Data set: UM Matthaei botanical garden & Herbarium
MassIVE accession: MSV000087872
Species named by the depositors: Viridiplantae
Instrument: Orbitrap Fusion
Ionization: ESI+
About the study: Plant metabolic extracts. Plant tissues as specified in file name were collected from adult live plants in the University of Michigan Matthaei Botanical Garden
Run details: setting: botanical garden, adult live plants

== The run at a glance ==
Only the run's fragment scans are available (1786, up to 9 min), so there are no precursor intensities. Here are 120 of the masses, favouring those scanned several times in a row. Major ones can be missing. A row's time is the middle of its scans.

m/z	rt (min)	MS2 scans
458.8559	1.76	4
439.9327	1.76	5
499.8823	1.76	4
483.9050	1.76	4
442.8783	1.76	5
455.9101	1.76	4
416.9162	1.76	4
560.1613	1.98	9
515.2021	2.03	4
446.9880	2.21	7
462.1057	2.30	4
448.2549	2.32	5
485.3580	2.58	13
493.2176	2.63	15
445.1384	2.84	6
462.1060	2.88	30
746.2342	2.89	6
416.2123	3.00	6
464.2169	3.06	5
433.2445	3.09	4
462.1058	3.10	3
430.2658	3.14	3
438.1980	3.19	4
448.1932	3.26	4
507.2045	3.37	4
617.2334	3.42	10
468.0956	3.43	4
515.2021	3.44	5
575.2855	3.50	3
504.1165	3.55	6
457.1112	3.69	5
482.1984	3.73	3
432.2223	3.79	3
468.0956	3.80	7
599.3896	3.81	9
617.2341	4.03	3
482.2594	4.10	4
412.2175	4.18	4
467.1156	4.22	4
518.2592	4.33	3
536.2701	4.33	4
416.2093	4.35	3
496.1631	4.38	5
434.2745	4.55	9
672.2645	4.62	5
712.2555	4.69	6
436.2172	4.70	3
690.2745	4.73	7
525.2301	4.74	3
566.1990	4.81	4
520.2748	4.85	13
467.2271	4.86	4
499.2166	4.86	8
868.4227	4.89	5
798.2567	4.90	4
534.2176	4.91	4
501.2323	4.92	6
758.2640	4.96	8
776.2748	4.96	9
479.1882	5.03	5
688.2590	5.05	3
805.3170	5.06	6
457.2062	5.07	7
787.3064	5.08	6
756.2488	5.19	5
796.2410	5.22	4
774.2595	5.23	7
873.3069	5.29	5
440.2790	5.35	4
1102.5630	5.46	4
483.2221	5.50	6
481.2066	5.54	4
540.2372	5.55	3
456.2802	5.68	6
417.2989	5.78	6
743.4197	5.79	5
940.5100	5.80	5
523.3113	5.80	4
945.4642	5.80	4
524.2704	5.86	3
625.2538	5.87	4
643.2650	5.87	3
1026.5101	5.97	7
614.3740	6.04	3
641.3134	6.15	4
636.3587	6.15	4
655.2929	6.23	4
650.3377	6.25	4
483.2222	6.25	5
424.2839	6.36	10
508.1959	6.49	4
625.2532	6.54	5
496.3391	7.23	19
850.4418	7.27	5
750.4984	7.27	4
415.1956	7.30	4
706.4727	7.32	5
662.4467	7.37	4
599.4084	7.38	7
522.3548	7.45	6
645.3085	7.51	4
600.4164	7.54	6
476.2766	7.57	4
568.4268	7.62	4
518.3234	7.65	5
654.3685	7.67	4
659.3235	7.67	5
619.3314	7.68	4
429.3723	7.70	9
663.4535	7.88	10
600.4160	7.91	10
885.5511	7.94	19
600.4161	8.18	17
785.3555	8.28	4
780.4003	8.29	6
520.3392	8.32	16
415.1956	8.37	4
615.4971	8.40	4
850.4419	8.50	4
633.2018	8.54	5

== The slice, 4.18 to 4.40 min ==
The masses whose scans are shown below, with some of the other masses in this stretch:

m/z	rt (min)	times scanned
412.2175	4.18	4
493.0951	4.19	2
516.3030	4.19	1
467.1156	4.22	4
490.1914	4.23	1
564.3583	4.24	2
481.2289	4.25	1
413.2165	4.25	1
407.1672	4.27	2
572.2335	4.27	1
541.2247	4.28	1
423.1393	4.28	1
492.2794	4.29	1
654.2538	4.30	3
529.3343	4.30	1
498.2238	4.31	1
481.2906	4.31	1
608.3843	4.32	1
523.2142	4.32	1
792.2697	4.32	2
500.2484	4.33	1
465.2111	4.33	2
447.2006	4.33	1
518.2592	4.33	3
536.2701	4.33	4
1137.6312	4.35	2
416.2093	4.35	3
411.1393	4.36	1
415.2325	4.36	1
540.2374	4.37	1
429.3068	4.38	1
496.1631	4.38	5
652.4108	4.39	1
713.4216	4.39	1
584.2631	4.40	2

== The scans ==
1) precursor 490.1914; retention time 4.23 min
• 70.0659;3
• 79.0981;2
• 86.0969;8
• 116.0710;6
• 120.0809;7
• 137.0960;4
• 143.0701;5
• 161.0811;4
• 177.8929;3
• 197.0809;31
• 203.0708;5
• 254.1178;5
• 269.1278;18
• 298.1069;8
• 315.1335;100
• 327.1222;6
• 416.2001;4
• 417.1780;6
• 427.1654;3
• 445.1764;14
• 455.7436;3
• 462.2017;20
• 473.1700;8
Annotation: Tentative composition C21H32NO12+. A better scan would help confirm this.

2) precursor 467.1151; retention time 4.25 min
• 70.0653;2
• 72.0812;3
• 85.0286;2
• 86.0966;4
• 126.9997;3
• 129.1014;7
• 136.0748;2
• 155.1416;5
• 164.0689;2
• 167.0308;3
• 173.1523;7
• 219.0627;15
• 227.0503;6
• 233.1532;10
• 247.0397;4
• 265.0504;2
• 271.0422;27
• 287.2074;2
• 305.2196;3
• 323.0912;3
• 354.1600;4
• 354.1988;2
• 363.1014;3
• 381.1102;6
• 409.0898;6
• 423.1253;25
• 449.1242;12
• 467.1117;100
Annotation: Losses from the precursor: CO2 to 423.1253. Fragments with one fitting formula: 86.0966 C5H12N+, 85.0286 C4H5O2+, 72.0812 C4H10N+, 70.0653 C4H8N+. No formula scored well. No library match.

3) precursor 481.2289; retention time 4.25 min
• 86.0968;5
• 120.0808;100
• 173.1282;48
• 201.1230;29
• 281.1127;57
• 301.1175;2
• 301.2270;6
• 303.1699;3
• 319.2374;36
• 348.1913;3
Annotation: C22H33N4O8+; most likely C22H32N4O8 as [M+H]+. No structure assigned. Likely class: Polypeptides.
Ranked candidates for C22H32N4O8 [M+H]+:
- 0.15 CC(C)CC(NC(=O)C(N)CO)C(=O)NC(Cc1ccccc1)C(=O)NC(CC(=O)O)C(=O)O (in silico)
- 0.06 CCC(C)C(NC(=O)C(N)CO)C(=O)NC(Cc1ccccc1)C(=O)NC(CC(=O)O)C(=O)O (in silico)
- 0.79 none of these

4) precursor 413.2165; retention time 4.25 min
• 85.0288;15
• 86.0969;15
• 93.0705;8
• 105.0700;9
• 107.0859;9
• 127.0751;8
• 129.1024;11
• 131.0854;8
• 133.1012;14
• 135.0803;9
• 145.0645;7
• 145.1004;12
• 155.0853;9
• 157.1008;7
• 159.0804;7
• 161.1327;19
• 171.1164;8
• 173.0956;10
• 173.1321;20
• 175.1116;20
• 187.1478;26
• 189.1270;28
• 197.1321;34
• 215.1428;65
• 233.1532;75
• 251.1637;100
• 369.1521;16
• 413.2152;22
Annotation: Losses from the precursor: C6H10O5 to 251.1637, C6H12O6 to 233.1532. Fragments with one fitting formula: 173.1321 C13H17+, 161.1327 C12H17+, 133.1012 C10H13+, 86.0969 C5H12N+, 85.0288 C4H5O2+. No formula scored well. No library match.

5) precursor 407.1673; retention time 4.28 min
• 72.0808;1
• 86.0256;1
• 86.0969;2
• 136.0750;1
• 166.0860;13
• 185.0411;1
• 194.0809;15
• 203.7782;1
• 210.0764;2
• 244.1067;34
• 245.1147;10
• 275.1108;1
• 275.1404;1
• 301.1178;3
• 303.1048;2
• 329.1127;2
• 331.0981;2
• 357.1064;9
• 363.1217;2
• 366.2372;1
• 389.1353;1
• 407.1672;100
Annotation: Losses from the precursor: C6H10O5 to 245.1147. Fragments with one fitting formula: 86.0969 C5H12N+. No formula scored well. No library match.

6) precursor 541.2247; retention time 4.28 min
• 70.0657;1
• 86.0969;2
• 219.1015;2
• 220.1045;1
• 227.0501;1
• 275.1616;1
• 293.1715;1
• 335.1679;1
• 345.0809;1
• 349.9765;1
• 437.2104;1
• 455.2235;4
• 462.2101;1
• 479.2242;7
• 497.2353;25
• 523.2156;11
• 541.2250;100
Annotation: Fragment formulas: 523.2156 C24H36NaO11+, 497.2353 C23H38NaO10+, 479.2242 C23H36NaO9+. C24H38NaO12+; most likely C24H38O12 as [M+Na]+. No structure assigned.

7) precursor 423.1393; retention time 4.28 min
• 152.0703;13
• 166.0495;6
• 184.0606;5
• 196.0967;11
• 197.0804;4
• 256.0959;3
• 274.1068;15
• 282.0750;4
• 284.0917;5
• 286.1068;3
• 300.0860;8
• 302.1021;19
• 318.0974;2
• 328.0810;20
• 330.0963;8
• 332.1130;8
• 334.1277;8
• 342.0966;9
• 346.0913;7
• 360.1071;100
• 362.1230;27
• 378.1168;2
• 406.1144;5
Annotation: Tentative composition C19H23N2O9+.

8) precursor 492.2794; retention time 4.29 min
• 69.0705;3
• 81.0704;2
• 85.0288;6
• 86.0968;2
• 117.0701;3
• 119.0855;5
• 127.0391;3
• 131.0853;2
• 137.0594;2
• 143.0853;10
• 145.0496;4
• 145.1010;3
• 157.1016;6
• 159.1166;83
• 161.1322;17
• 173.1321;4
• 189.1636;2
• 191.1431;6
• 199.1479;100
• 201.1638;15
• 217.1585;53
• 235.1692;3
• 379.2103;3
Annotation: C23H42NO10+; most likely C23H38O10 as [M+NH4]+. No structure assigned. Likely class: Prenol lipids.

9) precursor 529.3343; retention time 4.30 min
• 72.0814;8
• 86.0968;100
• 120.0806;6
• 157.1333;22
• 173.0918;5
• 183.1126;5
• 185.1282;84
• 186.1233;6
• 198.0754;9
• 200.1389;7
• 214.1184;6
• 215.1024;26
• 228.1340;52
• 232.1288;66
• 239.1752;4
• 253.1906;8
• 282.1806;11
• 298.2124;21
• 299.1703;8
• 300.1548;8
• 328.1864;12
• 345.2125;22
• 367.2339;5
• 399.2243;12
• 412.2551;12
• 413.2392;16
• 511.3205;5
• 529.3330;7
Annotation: Fragments: 185.1282 C9H17N2O2+, 86.0968 C5H12N+. C24H45N6O7+; most likely C24H44N6O7 as [M+H]+. No structure assigned.

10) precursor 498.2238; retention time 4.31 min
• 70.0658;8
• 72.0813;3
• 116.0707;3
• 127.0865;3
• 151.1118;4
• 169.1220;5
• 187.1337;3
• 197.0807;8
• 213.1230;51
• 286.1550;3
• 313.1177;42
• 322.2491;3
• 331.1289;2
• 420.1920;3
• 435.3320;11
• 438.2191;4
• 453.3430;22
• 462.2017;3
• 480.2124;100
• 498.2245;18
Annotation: Tentative composition C26H32N3O7+.

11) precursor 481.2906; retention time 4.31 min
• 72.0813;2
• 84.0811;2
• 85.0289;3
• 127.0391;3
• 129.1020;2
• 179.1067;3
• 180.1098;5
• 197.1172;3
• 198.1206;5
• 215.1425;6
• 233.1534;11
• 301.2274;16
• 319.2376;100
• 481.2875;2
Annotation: Losses from the precursor: C6H10O5 to 319.2376, C6H12O6 to 301.2274. Candidate ion formulas, none certain: C25H41N2O7+, score 0.41. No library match.

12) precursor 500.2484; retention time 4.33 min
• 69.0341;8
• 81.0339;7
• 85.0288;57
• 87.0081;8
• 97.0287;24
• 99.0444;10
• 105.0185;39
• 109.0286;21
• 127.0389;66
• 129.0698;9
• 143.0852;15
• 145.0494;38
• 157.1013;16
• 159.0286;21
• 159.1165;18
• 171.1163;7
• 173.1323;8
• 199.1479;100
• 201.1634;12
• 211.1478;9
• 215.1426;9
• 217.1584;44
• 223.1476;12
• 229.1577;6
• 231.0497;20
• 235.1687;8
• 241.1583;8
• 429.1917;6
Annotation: Fragment formulas: 217.1584 C15H21O+, 199.1479 C15H19+, 145.0494 C6H9O4+, 127.0389 C6H7O3+, 105.0185 C3H5O4+, 85.0288 C4H5O2+. C24H38NO10+; most likely C24H34O10 as [M+NH4]+. No structure assigned.

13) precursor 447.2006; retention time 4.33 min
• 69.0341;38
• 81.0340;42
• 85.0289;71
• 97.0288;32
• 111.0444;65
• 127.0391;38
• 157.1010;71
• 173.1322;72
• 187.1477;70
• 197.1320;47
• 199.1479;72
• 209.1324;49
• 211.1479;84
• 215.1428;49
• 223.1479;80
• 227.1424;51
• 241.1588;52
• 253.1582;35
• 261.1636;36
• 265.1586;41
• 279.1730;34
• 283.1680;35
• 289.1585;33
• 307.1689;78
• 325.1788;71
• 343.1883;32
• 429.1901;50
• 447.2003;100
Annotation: Elutes with scan 12, and the two masses fit one molecule, C24H34O10, as [M+NH4]+ there and [M+H-2H2O]+ here. So this ion is probably C24H31O8+.

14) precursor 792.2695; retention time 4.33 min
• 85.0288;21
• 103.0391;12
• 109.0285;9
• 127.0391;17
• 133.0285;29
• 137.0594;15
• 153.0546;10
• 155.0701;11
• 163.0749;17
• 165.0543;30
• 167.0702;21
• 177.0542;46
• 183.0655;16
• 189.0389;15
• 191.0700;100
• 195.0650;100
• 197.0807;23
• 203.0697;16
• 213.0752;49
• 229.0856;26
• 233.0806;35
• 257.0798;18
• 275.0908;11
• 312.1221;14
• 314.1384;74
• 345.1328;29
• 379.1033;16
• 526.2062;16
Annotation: Assigned ions: 314.1384 C18H20NO4+, 195.0650 C10H11O4+, 191.0700 C11H11O3+. Tentative composition C37H46NO18+.

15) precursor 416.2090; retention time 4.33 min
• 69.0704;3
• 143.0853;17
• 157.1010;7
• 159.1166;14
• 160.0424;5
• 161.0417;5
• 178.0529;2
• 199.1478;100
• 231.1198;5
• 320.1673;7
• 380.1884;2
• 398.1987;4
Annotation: Candidate ion formulas, none certain: C20H34NO6S+, score 0.84. If C20H34NO6S+: peaks explained: 199.1478 C15H19+, 143.0853 C11H11+. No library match.

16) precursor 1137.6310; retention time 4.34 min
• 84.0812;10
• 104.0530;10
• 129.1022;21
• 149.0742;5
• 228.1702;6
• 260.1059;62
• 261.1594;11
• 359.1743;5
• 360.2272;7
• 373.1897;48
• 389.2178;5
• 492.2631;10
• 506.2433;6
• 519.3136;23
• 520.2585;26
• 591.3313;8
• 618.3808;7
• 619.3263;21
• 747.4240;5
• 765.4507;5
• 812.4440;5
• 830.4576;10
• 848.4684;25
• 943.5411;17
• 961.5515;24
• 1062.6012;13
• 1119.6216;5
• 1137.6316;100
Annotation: Losses from the precursor: C2H5NO2 to 1062.6012. [M+H]+ of C52H88N12O14S; a weak lead is CCC(C)C(NC(=O)C(CCC(N)=O)NC(=O)C(N)CCSC)C(=O)NC(Cc1ccccc1)C(=O)NC(C(=O)NC(CCCCN)C(=O)NC(C(=O)NC(CC(C)C)C(=O)NC(C(=O)NCC(=O)O)C(C)O)C(C)O)C(C)C or something close to it.

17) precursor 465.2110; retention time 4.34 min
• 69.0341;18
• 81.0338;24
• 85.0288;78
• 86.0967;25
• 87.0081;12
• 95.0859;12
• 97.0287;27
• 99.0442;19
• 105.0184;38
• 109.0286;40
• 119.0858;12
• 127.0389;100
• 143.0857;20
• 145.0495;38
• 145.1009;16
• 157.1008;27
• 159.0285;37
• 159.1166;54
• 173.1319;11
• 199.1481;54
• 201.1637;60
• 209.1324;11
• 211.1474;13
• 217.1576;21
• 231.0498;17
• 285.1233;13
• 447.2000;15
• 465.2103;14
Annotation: Appears at about the same time as scan 12, and the two masses fit one molecule, C24H34O10, as [M+NH4]+ there and [M+H-H2O]+ here. So this ion is probably C24H33O9+.

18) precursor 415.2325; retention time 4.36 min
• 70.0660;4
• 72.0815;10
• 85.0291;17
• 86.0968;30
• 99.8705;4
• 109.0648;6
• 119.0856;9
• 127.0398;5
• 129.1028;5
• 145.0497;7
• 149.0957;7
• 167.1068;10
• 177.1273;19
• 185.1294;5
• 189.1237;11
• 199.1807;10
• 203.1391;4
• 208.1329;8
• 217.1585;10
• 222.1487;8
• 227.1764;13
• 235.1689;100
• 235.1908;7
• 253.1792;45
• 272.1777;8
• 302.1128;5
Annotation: Losses from the precursor: C6H10O5 to 253.1792, C6H12O6 to 235.1689. Fragments with one fitting formula: 167.1068 C10H15O2+, 149.0957 C10H13O+, 145.0497 C6H9O4+, 119.0856 C9H11+, 86.0968 C5H12N+. Commonly read as 86.0968 (leucine or isoleucine immonium), though other structures fit. No formula scored well. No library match.

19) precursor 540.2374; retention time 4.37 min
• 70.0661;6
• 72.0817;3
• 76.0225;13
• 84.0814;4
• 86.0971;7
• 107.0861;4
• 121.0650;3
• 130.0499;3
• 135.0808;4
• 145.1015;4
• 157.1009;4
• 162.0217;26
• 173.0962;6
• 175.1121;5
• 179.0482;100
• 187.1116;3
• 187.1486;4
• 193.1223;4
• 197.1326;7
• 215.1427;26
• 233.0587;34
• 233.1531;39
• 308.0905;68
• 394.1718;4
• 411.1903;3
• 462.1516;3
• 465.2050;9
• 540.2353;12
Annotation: Fragments: 308.0905 C10H18N3O6S+, 233.1531 C15H21O2+, 215.1427 C15H19O+, 162.0217 C5H8NO3S+. C25H38N3O8S+; most likely C25H37N3O8S as [M+H]+. No structure assigned.

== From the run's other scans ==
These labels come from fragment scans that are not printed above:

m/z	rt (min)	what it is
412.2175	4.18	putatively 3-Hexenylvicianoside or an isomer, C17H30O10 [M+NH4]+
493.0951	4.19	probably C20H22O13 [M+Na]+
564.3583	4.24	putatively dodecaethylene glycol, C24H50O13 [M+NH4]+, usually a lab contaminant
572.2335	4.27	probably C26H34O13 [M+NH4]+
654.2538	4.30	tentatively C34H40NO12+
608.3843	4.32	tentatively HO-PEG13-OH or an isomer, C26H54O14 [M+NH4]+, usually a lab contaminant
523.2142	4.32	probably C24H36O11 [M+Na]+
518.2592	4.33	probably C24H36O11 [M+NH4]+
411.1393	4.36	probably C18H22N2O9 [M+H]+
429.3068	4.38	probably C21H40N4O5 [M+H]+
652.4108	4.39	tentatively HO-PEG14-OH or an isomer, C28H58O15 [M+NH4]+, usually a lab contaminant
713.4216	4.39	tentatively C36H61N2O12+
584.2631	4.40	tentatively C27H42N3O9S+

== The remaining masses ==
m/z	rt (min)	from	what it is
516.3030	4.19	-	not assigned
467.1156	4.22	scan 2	not assigned
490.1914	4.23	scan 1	tentatively C21H32NO12+
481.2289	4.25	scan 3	probably C22H32N4O8 [M+H]+
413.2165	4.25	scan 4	not assigned
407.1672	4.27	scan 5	not assigned
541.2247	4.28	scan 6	probably C24H38O12 [M+Na]+
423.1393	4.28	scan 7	tentatively C19H23N2O9+
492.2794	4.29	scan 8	probably C23H38O10 [M+NH4]+
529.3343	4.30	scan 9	probably C24H44N6O7 [M+H]+
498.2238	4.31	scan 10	tentatively C26H32N3O7+
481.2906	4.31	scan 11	not assigned
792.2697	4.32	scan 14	tentatively C37H46NO18+
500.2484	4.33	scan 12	probably C24H34O10 [M+NH4]+
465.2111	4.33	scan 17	probably C24H32O9 [M+H]+
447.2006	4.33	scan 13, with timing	probably [M+H-H2O]+ of the molecule that gives 465.2111 (C24H32O9)
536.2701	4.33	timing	probably [M+NH4]+ of the molecule that gives 541.2247 (C24H38O12)
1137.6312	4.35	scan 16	tentatively CCC(C)C(NC(=O)C(CCC(N)=O)NC(=O)C(N)CCSC)C(=O)NC(Cc1ccccc1)C(=O)NC(C(=O)NC(CCCCN)C(=O)NC(C(=O)NC(CC(C)C)C(=O)NC(C(=O)NCC(=O)O)C(C)O)C(C)O)C(C)C or an isomer, C52H88N12O14S [M+H]+
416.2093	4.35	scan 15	not assigned
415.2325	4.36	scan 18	not assigned
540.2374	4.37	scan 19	probably C25H37N3O8S [M+H]+
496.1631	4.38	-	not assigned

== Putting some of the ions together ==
- At 4.28 min, 2 masses probably come from one molecule, C24H38O12: 541.2247 [M+Na]+ and 536.2701 [M+NH4]+.
- At 4.33 min, 2 masses probably come from one molecule, C24H32O9: 465.2111 [M+H]+ and 447.2006 [M+H-H2O]+.